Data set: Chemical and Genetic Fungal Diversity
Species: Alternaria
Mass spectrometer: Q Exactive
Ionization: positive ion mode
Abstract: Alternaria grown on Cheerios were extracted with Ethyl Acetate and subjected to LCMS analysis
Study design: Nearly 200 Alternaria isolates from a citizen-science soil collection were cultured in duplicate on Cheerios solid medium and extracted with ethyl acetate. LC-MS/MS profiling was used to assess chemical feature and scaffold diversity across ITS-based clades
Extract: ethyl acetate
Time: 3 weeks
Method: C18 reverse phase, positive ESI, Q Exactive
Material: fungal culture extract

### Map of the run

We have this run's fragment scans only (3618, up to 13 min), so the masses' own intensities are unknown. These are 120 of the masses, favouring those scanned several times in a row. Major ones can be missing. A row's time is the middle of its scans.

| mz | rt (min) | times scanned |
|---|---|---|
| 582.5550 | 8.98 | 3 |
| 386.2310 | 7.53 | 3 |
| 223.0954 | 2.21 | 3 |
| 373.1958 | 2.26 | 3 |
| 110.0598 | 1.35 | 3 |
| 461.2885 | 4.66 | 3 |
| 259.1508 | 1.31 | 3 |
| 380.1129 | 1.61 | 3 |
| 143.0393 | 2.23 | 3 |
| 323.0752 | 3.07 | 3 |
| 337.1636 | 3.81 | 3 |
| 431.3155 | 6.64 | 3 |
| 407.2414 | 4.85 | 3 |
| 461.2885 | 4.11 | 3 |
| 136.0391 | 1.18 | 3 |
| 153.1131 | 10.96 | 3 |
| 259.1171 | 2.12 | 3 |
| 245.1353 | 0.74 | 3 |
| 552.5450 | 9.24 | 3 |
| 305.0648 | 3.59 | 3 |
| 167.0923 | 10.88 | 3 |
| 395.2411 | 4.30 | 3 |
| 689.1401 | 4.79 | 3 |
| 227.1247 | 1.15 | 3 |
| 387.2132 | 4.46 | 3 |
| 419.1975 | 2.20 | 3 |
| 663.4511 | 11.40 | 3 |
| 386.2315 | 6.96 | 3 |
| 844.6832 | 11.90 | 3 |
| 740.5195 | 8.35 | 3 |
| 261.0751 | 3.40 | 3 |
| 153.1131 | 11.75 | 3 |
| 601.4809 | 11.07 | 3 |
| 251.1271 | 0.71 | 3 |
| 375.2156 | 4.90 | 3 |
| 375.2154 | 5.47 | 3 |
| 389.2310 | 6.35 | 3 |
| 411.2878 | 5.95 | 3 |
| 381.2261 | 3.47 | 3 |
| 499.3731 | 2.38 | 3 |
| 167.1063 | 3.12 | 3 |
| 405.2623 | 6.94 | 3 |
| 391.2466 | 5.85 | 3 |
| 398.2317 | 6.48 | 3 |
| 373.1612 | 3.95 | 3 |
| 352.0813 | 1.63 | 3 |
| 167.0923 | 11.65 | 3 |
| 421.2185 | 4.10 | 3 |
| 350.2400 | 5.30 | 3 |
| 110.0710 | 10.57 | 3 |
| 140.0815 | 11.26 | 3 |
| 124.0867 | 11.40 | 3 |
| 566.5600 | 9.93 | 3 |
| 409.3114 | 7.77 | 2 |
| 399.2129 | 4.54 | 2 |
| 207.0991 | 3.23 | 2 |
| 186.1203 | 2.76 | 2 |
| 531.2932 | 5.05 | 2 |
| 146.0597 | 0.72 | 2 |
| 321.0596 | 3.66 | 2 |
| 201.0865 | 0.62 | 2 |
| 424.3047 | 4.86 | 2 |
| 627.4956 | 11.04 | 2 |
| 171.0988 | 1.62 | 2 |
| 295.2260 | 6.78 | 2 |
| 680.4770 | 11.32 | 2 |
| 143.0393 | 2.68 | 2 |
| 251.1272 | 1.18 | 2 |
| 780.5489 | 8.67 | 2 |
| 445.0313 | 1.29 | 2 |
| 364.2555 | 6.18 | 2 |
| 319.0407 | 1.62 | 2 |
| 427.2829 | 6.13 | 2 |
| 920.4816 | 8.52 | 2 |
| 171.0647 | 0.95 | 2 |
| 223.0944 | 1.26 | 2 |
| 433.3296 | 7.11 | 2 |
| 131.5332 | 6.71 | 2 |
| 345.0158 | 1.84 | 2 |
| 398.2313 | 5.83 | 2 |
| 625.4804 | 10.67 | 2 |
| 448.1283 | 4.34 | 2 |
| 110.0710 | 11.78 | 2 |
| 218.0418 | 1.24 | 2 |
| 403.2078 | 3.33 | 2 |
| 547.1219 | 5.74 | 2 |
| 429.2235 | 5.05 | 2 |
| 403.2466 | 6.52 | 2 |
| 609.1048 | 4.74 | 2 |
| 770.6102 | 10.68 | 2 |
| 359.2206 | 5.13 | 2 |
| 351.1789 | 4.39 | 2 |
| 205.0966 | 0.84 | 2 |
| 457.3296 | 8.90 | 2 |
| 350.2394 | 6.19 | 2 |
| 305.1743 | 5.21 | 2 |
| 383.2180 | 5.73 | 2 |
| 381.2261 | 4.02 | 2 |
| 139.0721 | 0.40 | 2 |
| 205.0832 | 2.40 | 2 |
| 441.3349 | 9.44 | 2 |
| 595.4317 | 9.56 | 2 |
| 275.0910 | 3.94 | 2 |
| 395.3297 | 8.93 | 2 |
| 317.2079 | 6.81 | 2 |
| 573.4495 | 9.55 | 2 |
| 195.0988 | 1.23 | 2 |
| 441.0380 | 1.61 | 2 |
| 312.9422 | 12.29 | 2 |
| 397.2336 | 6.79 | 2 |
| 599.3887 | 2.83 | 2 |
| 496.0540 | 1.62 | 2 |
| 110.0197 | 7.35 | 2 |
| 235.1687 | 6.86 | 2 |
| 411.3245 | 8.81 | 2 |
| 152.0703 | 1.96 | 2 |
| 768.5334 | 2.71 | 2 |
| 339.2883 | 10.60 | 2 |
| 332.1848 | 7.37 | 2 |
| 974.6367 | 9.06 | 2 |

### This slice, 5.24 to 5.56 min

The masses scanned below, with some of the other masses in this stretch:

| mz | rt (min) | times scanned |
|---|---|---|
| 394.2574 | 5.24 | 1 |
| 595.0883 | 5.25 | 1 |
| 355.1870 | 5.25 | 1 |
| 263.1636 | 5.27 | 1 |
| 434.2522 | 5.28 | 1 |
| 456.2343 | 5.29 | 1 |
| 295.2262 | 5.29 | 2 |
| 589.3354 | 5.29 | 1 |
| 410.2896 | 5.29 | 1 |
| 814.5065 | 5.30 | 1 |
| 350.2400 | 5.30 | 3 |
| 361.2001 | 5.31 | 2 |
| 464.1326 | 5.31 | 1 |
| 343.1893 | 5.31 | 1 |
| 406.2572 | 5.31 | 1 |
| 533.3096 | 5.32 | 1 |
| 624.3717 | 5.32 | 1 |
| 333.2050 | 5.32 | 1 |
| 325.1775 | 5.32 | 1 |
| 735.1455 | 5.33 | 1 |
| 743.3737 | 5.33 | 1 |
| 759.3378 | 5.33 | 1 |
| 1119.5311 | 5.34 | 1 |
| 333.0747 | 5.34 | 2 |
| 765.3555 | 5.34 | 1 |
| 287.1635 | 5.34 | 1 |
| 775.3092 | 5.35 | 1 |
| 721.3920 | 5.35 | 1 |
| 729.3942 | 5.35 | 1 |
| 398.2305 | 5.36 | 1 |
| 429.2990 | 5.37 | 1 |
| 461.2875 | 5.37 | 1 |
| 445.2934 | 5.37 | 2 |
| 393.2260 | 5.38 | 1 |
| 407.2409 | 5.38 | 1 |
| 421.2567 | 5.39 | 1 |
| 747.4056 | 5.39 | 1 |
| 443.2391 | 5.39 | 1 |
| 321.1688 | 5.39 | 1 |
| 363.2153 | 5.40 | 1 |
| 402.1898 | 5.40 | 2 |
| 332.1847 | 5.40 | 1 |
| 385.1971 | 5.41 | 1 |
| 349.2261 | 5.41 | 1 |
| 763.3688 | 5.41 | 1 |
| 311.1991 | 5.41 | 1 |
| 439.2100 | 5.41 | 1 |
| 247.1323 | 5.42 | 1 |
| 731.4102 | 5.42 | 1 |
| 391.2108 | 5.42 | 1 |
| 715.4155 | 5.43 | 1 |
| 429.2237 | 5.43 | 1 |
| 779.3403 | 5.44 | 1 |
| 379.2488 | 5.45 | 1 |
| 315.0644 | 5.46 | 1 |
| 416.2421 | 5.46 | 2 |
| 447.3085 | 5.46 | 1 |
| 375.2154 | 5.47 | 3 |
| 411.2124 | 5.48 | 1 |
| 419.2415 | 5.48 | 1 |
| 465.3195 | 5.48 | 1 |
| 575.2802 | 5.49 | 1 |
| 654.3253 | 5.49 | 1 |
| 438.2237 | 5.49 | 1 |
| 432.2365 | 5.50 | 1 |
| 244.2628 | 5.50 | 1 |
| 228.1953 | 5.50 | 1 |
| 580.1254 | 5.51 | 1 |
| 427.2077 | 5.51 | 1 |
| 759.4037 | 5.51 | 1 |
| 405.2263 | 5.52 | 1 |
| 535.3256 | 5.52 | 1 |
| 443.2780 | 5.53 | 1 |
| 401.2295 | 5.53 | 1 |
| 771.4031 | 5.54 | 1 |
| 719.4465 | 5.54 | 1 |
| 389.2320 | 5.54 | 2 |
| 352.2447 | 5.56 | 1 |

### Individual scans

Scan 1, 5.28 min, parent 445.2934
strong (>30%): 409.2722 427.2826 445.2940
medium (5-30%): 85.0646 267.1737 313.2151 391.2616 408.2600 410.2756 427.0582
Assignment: Composition C27H41O5+; not identified further. Estimated probability 1.00.
Fragment ions:
m/z 85.0646 C5H9O+
m/z 267.1737 C19H23O+
m/z 313.2151 C21H29O2+
m/z 391.2616 C27H35O2+ (3 H2O lost)
m/z 409.2722 C27H37O3+ (2 H2O lost)
m/z 427.2826 C27H39O4+ (H2O lost)
m/z 445.2940 C27H41O5+ precursor

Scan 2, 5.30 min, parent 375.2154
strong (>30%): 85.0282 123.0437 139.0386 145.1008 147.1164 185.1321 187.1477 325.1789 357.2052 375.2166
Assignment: Composition C22H31O5+; not identified further. Estimated probability 1.00.
Fragment ions:
m/z 85.0282 C4H5O2+
m/z 123.0437 C7H7O2+
m/z 139.0386 C7H7O3+
m/z 145.1008 C11H13+
m/z 147.1164 C11H15+
m/z 185.1321 C14H17+
m/z 187.1477 C14H19+
m/z 325.1789 C21H25O3+
m/z 357.2052 C22H29O4+ (H2O lost)
m/z 375.2166 C22H31O5+ precursor

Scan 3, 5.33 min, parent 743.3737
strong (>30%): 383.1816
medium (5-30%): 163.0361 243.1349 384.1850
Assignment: Tentative composition C42H56NaO10+. Estimated probability 0.87. Class: Naphthopyrans.
Fragment ions:
m/z 163.0361 C7H8NaO3+
m/z 243.1349 C14H20NaO2+
m/z 383.1816 C21H28NaO5+

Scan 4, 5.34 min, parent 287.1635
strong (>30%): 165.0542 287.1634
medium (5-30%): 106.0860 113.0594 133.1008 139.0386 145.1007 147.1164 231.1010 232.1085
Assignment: Composition C18H23O3+; not identified further. Estimated probability 0.99.
Fragment ions:
m/z 113.0594 C6H9O2+
m/z 133.1008 C10H13+
m/z 139.0386 C7H7O3+
m/z 145.1007 C11H13+
m/z 147.1164 C11H15+
m/z 165.0542 C9H9O3+
m/z 231.1010 C14H15O3+ (C4H8 lost)
m/z 232.1085 C14H16O3+•
m/z 287.1634 C18H23O3+ precursor

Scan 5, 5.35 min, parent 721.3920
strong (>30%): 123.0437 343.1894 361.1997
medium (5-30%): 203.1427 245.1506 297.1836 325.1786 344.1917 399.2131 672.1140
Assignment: Composition C42H57O10+; not identified further. Estimated probability 0.99. Class: Prenol lipids.
Fragment ions:
m/z 123.0437 C7H7O2+
m/z 203.1427 C14H19O+
m/z 297.1836 C20H25O2+
m/z 325.1786 C21H25O3+
m/z 343.1894 C21H27O4+
m/z 361.1997 C21H29O5+

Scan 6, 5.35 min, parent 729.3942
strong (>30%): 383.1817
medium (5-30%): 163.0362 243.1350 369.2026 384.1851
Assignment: Tentative composition C42H58NaO9+. This ion alone may not settle the call. Estimated probability 0.77.
Fragment ions:
m/z 163.0362 C7H8NaO3+
m/z 243.1350 C14H20NaO2+
m/z 369.2026 C21H30NaO4+
m/z 383.1817 C21H28NaO5+

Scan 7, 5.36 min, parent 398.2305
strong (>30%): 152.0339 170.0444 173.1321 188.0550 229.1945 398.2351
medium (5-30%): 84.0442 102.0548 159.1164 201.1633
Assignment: Ion C24H32NO4+, likely [M+H]+ of C24H31NO4; structure open. Estimated probability 0.92.
Structure candidates for C24H31NO4 [M+H]+, most likely first:
Altercrasin E, CC=CC1C=C2C=CC3CC(C)CCC3C2(C)C(=O)C12C(=O)NC(C(C)O)C2=O 0.15
CC=CC=CC1C=CC2CC(C)C=CC2C1(C)C(O)=C1C(=O)NC(C(C)O)C1=O (in silico) 0.10
none of these 0.75
Fragment ions:
m/z 84.0442 C4H6NO+
m/z 102.0548 C4H8NO2+
m/z 152.0339 C7H6NO3+
m/z 159.1164 C12H15+
m/z 170.0444 C7H8NO4+
m/z 173.1321 C13H17+
m/z 201.1633 C15H21+
m/z 229.1945 C17H25+
m/z 398.2351 C24H32NO4+ precursor

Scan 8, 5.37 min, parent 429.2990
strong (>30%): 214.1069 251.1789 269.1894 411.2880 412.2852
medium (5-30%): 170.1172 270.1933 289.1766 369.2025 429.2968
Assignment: Ion C27H41O4+, likely [M+H]+ of C27H40O4; structure open. A better scan would help confirm this. Estimated probability 0.92.
Structure candidates for C27H40O4 [M+H]+, most likely first:
CC1C2C(CC3C4CCC5=CC(=O)CCC5(C)C4CCC32C)OC12CCC(C)(CO)O2 (in silico) 0.05
CC1C2C(CC3C4CC=C5CC(=O)CCC5(C)C4CCC32C)OC12CCC(C)(O)CO2 0.04
CC(CCC1OC2CC3C4CCC5=CC(=O)CCC5(C)C4CCC3(C)C2C1C)C(=O)O 0.03
none of these 0.88
Fragment ions:
m/z 251.1789 C19H23+
m/z 269.1894 C19H25O+
m/z 411.2880 C27H39O3+ (H2O lost)
m/z 429.2968 C27H41O4+ precursor

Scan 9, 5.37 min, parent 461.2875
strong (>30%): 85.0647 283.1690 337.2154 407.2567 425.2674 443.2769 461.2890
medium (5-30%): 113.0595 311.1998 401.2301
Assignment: Ion C27H41O6+, likely [M+H]+ of C27H40O6; structure open. Estimated probability 0.75.
Fragment ions:
m/z 85.0647 C5H9O+
m/z 113.0595 C6H9O2+
m/z 283.1690 C19H23O2+
m/z 311.1998 C21H27O2+
m/z 401.2301 C24H33O5+ (C3H8O lost)
m/z 407.2567 C27H35O3+ (3 H2O lost)
m/z 425.2674 C27H37O4+ (2 H2O lost)
m/z 443.2769 C27H39O5+ (H2O lost)
m/z 461.2890 C27H41O6+ precursor

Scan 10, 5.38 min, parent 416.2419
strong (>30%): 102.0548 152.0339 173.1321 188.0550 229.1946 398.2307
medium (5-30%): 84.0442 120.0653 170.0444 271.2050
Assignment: Ion C24H34NO5+, likely [M+H]+ of C24H33NO5; structure open. Estimated probability 0.82.
Fragment ions:
m/z 84.0442 C4H6NO+
m/z 102.0548 C4H8NO2+
m/z 120.0653 C4H10NO3+
m/z 152.0339 C7H6NO3+
m/z 170.0444 C7H8NO4+
m/z 173.1321 C13H17+
m/z 188.0550 C7H10NO5+
m/z 229.1946 C17H25+
m/z 271.2050 C19H27O+
m/z 398.2307 C24H32NO4+ (H2O lost)

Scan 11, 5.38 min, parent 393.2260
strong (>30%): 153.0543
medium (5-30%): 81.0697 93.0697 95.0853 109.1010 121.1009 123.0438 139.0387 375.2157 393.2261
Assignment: Composition C22H33O6+; not identified further. Estimated probability 1.00.
Fragment ions:
m/z 81.0697 C6H9+
m/z 93.0697 C7H9+
m/z 95.0853 C7H11+
m/z 109.1010 C8H13+
m/z 123.0438 C7H7O2+
m/z 139.0387 C7H7O3+
m/z 153.0543 C8H9O3+
m/z 375.2157 C22H31O5+ (H2O lost)
m/z 393.2261 C22H33O6+ precursor

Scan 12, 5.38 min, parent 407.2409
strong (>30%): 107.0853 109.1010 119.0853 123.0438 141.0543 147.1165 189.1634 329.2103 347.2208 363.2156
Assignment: Ion C23H35O6+, likely [M+H]+ of C23H34O6; structure open. Estimated probability 0.94. Class: Prenol lipids.
Fragment ions:
m/z 107.0853 C8H11+
m/z 109.1010 C8H13+
m/z 119.0853 C9H11+
m/z 123.0438 C7H7O2+
m/z 141.0543 C7H9O3+
m/z 147.1165 C11H15+
m/z 189.1634 C14H21+
m/z 329.2103 C21H29O3+ (C2H6O3 lost)
m/z 347.2208 C21H31O4+ (C2H4O2 lost)
m/z 363.2156 C21H31O5+ (C2H4O lost)

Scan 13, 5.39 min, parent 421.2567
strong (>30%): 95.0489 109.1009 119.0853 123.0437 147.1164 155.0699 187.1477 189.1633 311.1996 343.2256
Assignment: Tentative composition C24H37O6+. Estimated probability 0.77.
Fragment ions:
m/z 95.0489 C6H7O+
m/z 109.1009 C8H13+
m/z 119.0853 C9H11+
m/z 123.0437 C7H7O2+
m/z 147.1164 C11H15+
m/z 155.0699 C8H11O3+
m/z 187.1477 C14H19+
m/z 189.1633 C14H21+
m/z 311.1996 C21H27O2+
m/z 343.2256 C22H31O3+ (C2H6O3 lost)

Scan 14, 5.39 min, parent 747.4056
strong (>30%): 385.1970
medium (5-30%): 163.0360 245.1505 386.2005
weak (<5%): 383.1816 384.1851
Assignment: Composition C42H60NaO10+; not identified further. Estimated probability 0.97.
Fragment ions:
m/z 163.0360 C7H8NaO3+
m/z 245.1505 C14H22NaO2+
m/z 383.1816 C21H28NaO5+
m/z 385.1970 C21H30NaO5+

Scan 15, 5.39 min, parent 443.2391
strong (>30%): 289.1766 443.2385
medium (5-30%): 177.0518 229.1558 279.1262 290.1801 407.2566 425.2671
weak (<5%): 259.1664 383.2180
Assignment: Ion C24H36NaO6+, likely [M+Na]+ of C24H36O6; structure open. Estimated probability 0.96.
Fragment ions:
m/z 177.0518 C8H10NaO3+
m/z 229.1558 C14H22NaO+
m/z 259.1664 C15H24NaO2+
m/z 289.1766 C16H26NaO3+
m/z 383.2180 C22H32NaO4+ (C2H4O2 lost)
m/z 443.2385 C24H36NaO6+ precursor

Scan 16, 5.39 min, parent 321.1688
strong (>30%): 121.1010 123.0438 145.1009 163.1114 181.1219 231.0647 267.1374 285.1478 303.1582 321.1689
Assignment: Ion C18H25O5+, likely [M+H]+ of C18H24O5; structure open. Estimated probability 0.96.
Structure candidates for C18H24O5 [M+H]+, most likely first:
CC12CCC3C(CCC4(O)C(O)C(=O)C=CC34O)C1CCC2=O 0.04
Tricycloalternarene L, CC(CCC(=O)O)C1=CCC2(C)OC3=C(CC12)C(=O)CCC3O 0.03
Tricycloalternarene a, CC(CCC(=O)O)C1=CCC2(C)OC3=C(CC12)C(=O)C(O)CC3 0.03
none of these 0.90
Fragment ions:
m/z 123.0438 C7H7O2+
m/z 145.1009 C11H13+
m/z 163.1114 C11H15O+
m/z 181.1219 C11H17O2+
m/z 267.1374 C18H19O2+ (3 H2O lost)
m/z 285.1478 C18H21O3+ (2 H2O lost)
m/z 303.1582 C18H23O4+ (H2O lost)
m/z 321.1689 C18H25O5+ precursor

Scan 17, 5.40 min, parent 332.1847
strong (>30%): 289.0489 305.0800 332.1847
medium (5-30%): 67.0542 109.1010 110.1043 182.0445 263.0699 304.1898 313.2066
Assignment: Composition C19H26NO4+; not identified further. A better scan would help confirm this. Some main peaks are unassigned, so the spectrum may be mixed.

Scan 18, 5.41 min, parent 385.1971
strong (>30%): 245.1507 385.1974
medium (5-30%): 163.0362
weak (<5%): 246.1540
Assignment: Ion C21H30NaO5+, likely [M+Na]+ of C21H30O5; structure open. Estimated probability 0.72.
Structure candidates for C21H30O5 [M+Na]+, most likely first:
Talarolutin A, CC1CC(=O)C2=C(O1)OC1(C)CCC3C(C)(C)C(O)CC(=O)C3(C)C1C2 0.06
CC1CC(=O)C2=C(O1)OC1(C)CCC3(O)C(C)(C)CCC(=O)C3(C)C1C2 0.04
none of these 0.90
Fragment ions:
m/z 163.0362 C7H8NaO3+
m/z 245.1507 C14H22NaO2+
m/z 385.1974 C21H30NaO5+ precursor

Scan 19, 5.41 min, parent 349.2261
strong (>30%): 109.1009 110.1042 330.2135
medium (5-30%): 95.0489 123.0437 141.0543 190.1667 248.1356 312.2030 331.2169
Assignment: Low-mass fragments fit 141.0543 C7H9O3+, 123.0437 C7H7O2+, 109.1009 C8H13+, 95.0489 C6H7O+.

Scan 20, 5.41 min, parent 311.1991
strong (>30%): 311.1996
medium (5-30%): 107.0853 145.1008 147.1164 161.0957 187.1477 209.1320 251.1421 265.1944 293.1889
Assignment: Composition C21H27O2+; not identified further. Estimated probability 1.00.
Fragment ions:
m/z 107.0853 C8H11+
m/z 145.1008 C11H13+
m/z 147.1164 C11H15+
m/z 161.0957 C11H13O+
m/z 187.1477 C14H19+
m/z 209.1320 C16H17+
m/z 251.1421 C18H19O+ (C3H8O lost)
m/z 265.1944 C20H25+ (CH2O2 lost)
m/z 293.1889 C21H25O+ (H2O lost)
m/z 311.1996 C21H27O2+ precursor

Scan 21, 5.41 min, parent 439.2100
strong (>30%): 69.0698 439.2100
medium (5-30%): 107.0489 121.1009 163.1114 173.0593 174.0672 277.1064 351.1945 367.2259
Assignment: Composition C26H31O6+; not identified further. Estimated probability 0.97.
Fragment ions:
m/z 69.0698 C5H9+
m/z 107.0489 C7H7O+
m/z 163.1114 C11H15O+
m/z 173.0593 C11H9O2+
m/z 174.0672 C11H10O2+•
m/z 277.1064 C15H17O5+
m/z 351.1945 C23H27O3+ (C3H4O3 lost)
m/z 367.2259 C24H31O3+ (C2O3 lost)
m/z 439.2100 C26H31O6+ precursor

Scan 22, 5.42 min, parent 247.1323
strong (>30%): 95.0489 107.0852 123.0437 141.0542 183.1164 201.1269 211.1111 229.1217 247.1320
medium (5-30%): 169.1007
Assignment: Composition C15H19O3+; not identified further. Estimated probability 1.00.
Fragment ions:
m/z 95.0489 C6H7O+
m/z 107.0852 C8H11+
m/z 123.0437 C7H7O2+
m/z 141.0542 C7H9O3+
m/z 169.1007 C13H13+ (C2H6O3 lost)
m/z 183.1164 C14H15+ (CH2O2 + H2O lost)
m/z 201.1269 C14H17O+ (CH2O2 lost)
m/z 211.1111 C15H15O+ (2 H2O lost)
m/z 229.1217 C15H17O2+ (H2O lost)
m/z 247.1320 C15H19O3+ precursor

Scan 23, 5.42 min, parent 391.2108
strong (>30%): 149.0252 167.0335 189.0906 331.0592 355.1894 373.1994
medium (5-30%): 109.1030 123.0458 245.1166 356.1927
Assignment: Composition C22H31O6+; not identified further. Estimated probability 0.95.
Fragment ions:
m/z 167.0335 C8H7O4+
m/z 189.0906 C12H13O2+
m/z 245.1166 C15H17O3+
m/z 355.1894 C22H27O4+ (2 H2O lost)
m/z 373.1994 C22H29O5+ (H2O lost)

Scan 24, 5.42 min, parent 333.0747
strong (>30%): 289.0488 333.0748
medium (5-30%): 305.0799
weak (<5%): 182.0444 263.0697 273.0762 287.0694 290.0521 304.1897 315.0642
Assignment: Composition C20H13O5+; not identified further. Estimated probability 0.98.
Structure candidates for C20H12O5 [M+H]+, most likely first:
1,4,9-trihydroxy-1,2-dihydroperylene-3,10-dione, O=c1ccc2c3c(c4ccc(O)c5c(=O)ccc2c45)C(O)CC(O)=c13 0.16
none of these 0.84
Fragment ions:
m/z 263.0697 C17H11O3+ (C3H2O2 lost)
m/z 287.0694 C19H11O3+ (CH2O2 lost)
m/z 305.0799 C19H13O4+ (CO lost)
m/z 315.0642 C20H11O4+ (H2O lost)
m/z 333.0748 C20H13O5+ precursor

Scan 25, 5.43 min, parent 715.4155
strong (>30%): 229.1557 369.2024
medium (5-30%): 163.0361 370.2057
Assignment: Tentative composition C42H60NaO8+. Estimated probability 0.69.
Fragment ions:
m/z 163.0361 C7H8NaO3+
m/z 229.1557 C14H22NaO+
m/z 369.2024 C21H30NaO4+

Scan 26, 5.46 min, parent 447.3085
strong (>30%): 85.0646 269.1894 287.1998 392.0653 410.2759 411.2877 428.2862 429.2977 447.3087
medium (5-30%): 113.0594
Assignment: Composition C27H43O5+; not identified further. Estimated probability 0.99. Class: Steroids and steroid derivatives.
Fragment ions:
m/z 85.0646 C5H9O+
m/z 113.0594 C6H9O2+
m/z 269.1894 C19H25O+
m/z 287.1998 C19H27O2+
m/z 411.2877 C27H39O3+ (2 H2O lost)
m/z 429.2977 C27H41O4+ (H2O lost)
m/z 447.3087 C27H43O5+ precursor

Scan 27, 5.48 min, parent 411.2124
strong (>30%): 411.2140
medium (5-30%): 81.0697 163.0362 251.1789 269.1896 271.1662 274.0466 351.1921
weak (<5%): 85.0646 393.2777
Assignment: Ion C23H32NaO5+, likely [M+Na]+ of C23H32O5; structure open. Estimated probability 0.91.
Fragment ions:
m/z 81.0697 C6H9+
m/z 85.0646 C5H9O+
m/z 163.0362 C7H8NaO3+
m/z 251.1789 C19H23+
m/z 269.1896 C19H25O+
m/z 271.1662 C16H24NaO2+
m/z 351.1921 C21H28NaO3+ (C2H4O2 lost)
m/z 411.2140 C23H32NaO5+ precursor

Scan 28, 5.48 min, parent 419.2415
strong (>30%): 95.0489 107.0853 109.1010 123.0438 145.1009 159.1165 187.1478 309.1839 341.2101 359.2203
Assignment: Tentative composition C24H35O6+. Estimated probability 0.63.
Fragment ions:
m/z 95.0489 C6H7O+
m/z 107.0853 C8H11+
m/z 109.1010 C8H13+
m/z 123.0438 C7H7O2+
m/z 145.1009 C11H13+
m/z 159.1165 C12H15+
m/z 187.1478 C14H19+
m/z 309.1839 C21H25O2+
m/z 341.2101 C22H29O3+ (C2H6O3 lost)
m/z 359.2203 C22H31O4+ (C2H4O2 lost)

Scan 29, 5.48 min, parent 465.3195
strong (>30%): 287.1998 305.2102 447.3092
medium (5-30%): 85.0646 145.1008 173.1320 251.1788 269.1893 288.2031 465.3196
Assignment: Composition C27H45O6+; not identified further. Estimated probability 1.00. Class: Steroids and steroid derivatives.
Fragment ions:
m/z 85.0646 C5H9O+
m/z 145.1008 C11H13+
m/z 173.1320 C13H17+
m/z 251.1788 C19H23+
m/z 287.1998 C19H27O2+
m/z 305.2102 C19H29O3+
m/z 447.3092 C27H43O5+ (H2O lost)
m/z 465.3196 C27H45O6+ precursor

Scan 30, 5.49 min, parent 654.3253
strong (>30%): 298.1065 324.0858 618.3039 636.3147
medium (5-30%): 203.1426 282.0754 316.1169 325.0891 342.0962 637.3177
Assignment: Ion C36H48NO10+, likely [M+H]+ of C36H47NO10; structure open. Estimated probability 0.96. Class: Naphthalenes.
Fragment ions:
m/z 203.1426 C14H19O+
m/z 282.0754 C16H12NO4+
m/z 298.1065 C17H16NO4+
m/z 316.1169 C17H18NO5+
m/z 324.0858 C18H14NO5+
m/z 342.0962 C18H16NO6+
m/z 618.3039 C36H44NO8+ (2 H2O lost)
m/z 636.3147 C36H46NO9+ (H2O lost)

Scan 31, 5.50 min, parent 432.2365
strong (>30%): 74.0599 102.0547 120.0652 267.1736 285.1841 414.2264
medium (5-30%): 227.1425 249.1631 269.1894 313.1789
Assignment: Ion C24H34NO6+, likely [M+H]+ of C24H33NO6; structure open. Estimated probability 0.70.
Fragment ions:
m/z 74.0599 C3H8NO+
m/z 102.0547 C4H8NO2+
m/z 120.0652 C4H10NO3+
m/z 227.1425 C16H19O+
m/z 249.1631 C19H21+
m/z 267.1736 C19H23O+
m/z 269.1894 C19H25O+
m/z 285.1841 C19H25O2+
m/z 313.1789 C20H25O3+
m/z 414.2264 C24H32NO5+ (H2O lost)

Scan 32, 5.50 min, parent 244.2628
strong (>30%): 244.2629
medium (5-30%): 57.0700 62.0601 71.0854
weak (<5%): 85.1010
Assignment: Ion C15H34NO+, likely [M+H]+ of C15H33NO; structure open. Estimated probability 0.99.
Structure candidates for C15H33NO [M+H]+, most likely first:
2-(tridecan-2-ylamino)ethanol, CCCCCCCCCCCC(C)NCCO 0.16
none of these 0.84
Fragment ions:
m/z 57.0700 C4H9+
m/z 62.0601 C2H8NO+
m/z 71.0854 C5H11+
m/z 85.1010 C6H13+
m/z 244.2629 C15H34NO+ precursor

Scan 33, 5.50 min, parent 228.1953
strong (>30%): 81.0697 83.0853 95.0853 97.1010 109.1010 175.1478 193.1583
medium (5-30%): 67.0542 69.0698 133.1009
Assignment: Composition C13H26NO2+; not identified further. Estimated probability 1.00. Class: Fatty Acyls.
Fragment ions:
m/z 67.0542 C5H7+
m/z 69.0698 C5H9+
m/z 81.0697 C6H9+
m/z 83.0853 C6H11+
m/z 95.0853 C7H11+
m/z 97.1010 C7H13+
m/z 109.1010 C8H13+
m/z 133.1009 C10H13+
m/z 175.1478 C13H19+ (2 H2O + NH3 lost)
m/z 193.1583 C13H21O+ (H2O + NH3 lost)

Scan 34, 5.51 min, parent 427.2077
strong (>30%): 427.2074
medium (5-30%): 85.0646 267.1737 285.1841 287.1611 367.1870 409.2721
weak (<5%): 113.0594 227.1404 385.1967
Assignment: Ion C23H32NaO6+, likely [M+Na]+ of C23H32O6; structure open. Estimated probability 0.93.
Fragment ions:
m/z 85.0646 C5H9O+
m/z 113.0594 C6H9O2+
m/z 227.1404 C14H20NaO+
m/z 267.1737 C19H23O+
m/z 285.1841 C19H25O2+
m/z 287.1611 C16H24NaO3+
m/z 367.1870 C21H28NaO4+ (C2H4O2 lost)
m/z 385.1967 C21H30NaO5+ (C2H2O lost)
m/z 427.2074 C23H32NaO6+ precursor

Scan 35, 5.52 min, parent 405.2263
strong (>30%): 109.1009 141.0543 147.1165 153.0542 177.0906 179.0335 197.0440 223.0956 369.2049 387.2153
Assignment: Elutes with scan 34, and the two masses fit one molecule, C23H32O6, as [M+Na]+ there and [M+H]+ here. That would make the ion C23H33O6+.
Fragment ions:
m/z 109.1009 C8H13+
m/z 141.0543 C7H9O3+
m/z 147.1165 C11H15+
m/z 153.0542 C8H9O3+
m/z 177.0906 C11H13O2+
m/z 179.0335 C9H7O4+
m/z 197.0440 C9H9O5+
m/z 223.0956 C12H15O4+
m/z 369.2049 C23H29O4+ (2 H2O lost)
m/z 387.2153 C23H31O5+ (H2O lost)

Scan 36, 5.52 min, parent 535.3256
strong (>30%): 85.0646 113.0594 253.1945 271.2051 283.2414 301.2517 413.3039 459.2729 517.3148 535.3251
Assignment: Composition C30H47O8+; not identified further. Estimated probability 0.99. Class: Steroids and steroid derivatives.
Fragment ions:
m/z 85.0646 C5H9O+
m/z 113.0594 C6H9O2+
m/z 253.1945 C19H25+
m/z 271.2051 C19H27O+
m/z 283.2414 C21H31+
m/z 301.2517 C21H33O+
m/z 413.3039 C27H41O3+
m/z 459.2729 C27H39O6+ (C3H8O2 lost)
m/z 517.3148 C30H45O7+ (H2O lost)
m/z 535.3251 C30H47O8+ precursor

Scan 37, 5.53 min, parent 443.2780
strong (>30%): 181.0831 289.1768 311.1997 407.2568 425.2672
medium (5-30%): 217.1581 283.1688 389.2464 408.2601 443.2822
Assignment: Composition C27H39O5+; not identified further. Estimated probability 0.97.
Fragment ions:
m/z 217.1581 C15H21O+
m/z 283.1688 C19H23O2+
m/z 311.1997 C21H27O2+
m/z 389.2464 C27H33O2+ (3 H2O lost)
m/z 407.2568 C27H35O3+ (2 H2O lost)
m/z 425.2672 C27H37O4+ (H2O lost)
m/z 443.2822 C27H39O5+ precursor

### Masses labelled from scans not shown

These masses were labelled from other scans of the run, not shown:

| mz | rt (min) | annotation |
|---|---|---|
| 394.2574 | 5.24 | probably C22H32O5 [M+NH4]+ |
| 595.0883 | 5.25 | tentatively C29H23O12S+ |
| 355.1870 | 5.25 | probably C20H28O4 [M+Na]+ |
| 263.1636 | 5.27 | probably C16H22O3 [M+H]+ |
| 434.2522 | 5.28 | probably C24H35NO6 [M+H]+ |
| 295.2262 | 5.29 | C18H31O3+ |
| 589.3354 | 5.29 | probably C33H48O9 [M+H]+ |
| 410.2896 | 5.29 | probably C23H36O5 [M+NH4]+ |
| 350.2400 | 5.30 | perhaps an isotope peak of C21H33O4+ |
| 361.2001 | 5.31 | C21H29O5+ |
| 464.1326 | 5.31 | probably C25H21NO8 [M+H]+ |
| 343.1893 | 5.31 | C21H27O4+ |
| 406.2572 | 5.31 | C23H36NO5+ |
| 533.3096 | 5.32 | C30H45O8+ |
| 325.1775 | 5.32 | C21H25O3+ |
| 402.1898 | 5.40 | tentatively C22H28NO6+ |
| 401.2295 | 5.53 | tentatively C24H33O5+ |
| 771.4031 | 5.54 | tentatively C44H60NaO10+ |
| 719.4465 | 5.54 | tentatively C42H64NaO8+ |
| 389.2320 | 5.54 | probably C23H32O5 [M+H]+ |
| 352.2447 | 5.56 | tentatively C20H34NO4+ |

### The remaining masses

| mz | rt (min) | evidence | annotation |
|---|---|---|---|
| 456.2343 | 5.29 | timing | probably [M+Na]+ of the molecule that gives 434.2522 (C24H35NO6) |
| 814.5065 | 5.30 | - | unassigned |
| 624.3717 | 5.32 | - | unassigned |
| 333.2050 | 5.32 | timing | probably [M+H]+ of the molecule that gives 355.1870 (C20H28O4) |
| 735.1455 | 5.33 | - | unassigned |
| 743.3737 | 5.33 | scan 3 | tentatively C42H56NaO10+ |
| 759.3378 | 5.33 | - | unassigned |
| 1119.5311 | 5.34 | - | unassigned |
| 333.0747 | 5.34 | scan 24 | C20H13O5+ |
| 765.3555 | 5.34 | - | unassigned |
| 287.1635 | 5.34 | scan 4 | C18H23O3+ |
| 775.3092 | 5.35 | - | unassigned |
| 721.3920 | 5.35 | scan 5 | C42H57O10+ |
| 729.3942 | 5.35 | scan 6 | tentatively C42H58NaO9+ |
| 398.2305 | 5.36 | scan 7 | probably C24H31NO4 [M+H]+ |
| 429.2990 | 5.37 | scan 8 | probably C27H40O4 [M+H]+ |
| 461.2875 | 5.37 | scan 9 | probably C27H40O6 [M+H]+ |
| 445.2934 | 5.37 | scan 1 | C27H41O5+ |
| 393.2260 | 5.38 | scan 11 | C22H33O6+ |
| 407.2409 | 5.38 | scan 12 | probably C23H34O6 [M+H]+ |
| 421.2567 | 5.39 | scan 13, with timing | probably [M+H]+ of the molecule that gives 443.2391 (C24H36O6) |
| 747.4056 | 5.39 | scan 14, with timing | probably [2M+Na]+ of the molecule that gives 385.1971 (C21H30O5) |
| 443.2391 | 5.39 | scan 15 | probably C24H36O6 [M+Na]+ |
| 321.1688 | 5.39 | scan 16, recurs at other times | probably C18H24O5 [M+H]+ (perhaps background, or a peak's tail) |
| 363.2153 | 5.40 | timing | probably [M+H]+ of the molecule that gives 385.1971 (C21H30O5) |
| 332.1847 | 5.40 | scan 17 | probably C19H26NO4+ (the spectrum may be mixed) |
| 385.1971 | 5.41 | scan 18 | probably C21H30O5 [M+Na]+ |
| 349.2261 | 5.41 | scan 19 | unassigned |
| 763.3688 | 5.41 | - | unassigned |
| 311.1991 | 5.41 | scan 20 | C21H27O2+ |
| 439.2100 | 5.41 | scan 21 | C26H31O6+ |
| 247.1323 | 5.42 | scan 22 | C15H19O3+ |
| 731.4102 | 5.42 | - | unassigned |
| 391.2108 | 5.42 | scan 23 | C22H31O6+ |
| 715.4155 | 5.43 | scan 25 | tentatively C42H60NaO8+ |
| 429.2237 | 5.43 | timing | probably [M+Na]+ of the molecule that gives 407.2409 (C23H34O6) |
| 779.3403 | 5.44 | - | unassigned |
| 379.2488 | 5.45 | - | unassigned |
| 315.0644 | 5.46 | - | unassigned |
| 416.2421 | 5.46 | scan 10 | probably C24H33NO5 [M+H]+ |
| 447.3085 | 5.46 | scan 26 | C27H43O5+ |
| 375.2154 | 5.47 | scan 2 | C22H31O5+ |
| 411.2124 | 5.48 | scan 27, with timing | probably [M+Na]+ of the molecule that gives 389.2320 (C23H32O5) |
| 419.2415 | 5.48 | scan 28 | tentatively C24H35O6+ |
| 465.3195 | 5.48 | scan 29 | C27H45O6+ |
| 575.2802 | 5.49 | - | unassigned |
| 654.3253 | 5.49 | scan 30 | probably C36H47NO10 [M+H]+ |
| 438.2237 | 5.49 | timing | probably [M+Na]+ of the molecule that gives 416.2421 (C24H33NO5) |
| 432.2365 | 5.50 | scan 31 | probably C24H33NO6 [M+H]+ |
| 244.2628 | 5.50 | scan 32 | probably C15H33NO [M+H]+ |
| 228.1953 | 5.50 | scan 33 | C13H26NO2+ |
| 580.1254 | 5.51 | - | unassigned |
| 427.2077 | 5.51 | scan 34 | probably C23H32O6 [M+Na]+ |
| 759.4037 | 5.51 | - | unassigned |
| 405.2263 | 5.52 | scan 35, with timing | probably [M+H]+ of the molecule that gives 427.2077 (C23H32O6) |
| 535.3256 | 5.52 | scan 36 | C30H47O8+ |
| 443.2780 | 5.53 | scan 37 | C27H39O5+ |

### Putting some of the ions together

- At 5.25 min, 2 masses probably come from one molecule, C20H28O4: 355.1870 [M+Na]+ and 333.2050 [M+H]+.
- At 5.28 min, 2 masses probably come from one molecule, C24H35NO6: 434.2522 [M+H]+ and 456.2343 [M+Na]+.
- At 5.38 min, 2 masses probably come from one molecule, C23H34O6: 407.2409 [M+H]+ and 429.2237 [M+Na]+.
- At 5.39 min, 2 masses probably come from one molecule, C24H36O6: 443.2391 [M+Na]+ and 421.2567 [M+H]+.
- At 5.41 min, 3 masses probably come from one molecule, C21H30O5: 385.1971 [M+Na]+, 363.2153 [M+H]+ and 747.4056 [2M+Na]+.
- At 5.46 min, 2 masses probably come from one molecule, C24H33NO5: 416.2421 [M+H]+ and 438.2237 [M+Na]+.
- At 5.51 min, 2 masses probably come from one molecule, C23H32O6: 427.2077 [M+Na]+ and 405.2263 [M+H]+.
- At 5.54 min, 2 masses probably come from one molecule, C23H32O5: 389.2320 [M+H]+ and 411.2124 [M+Na]+.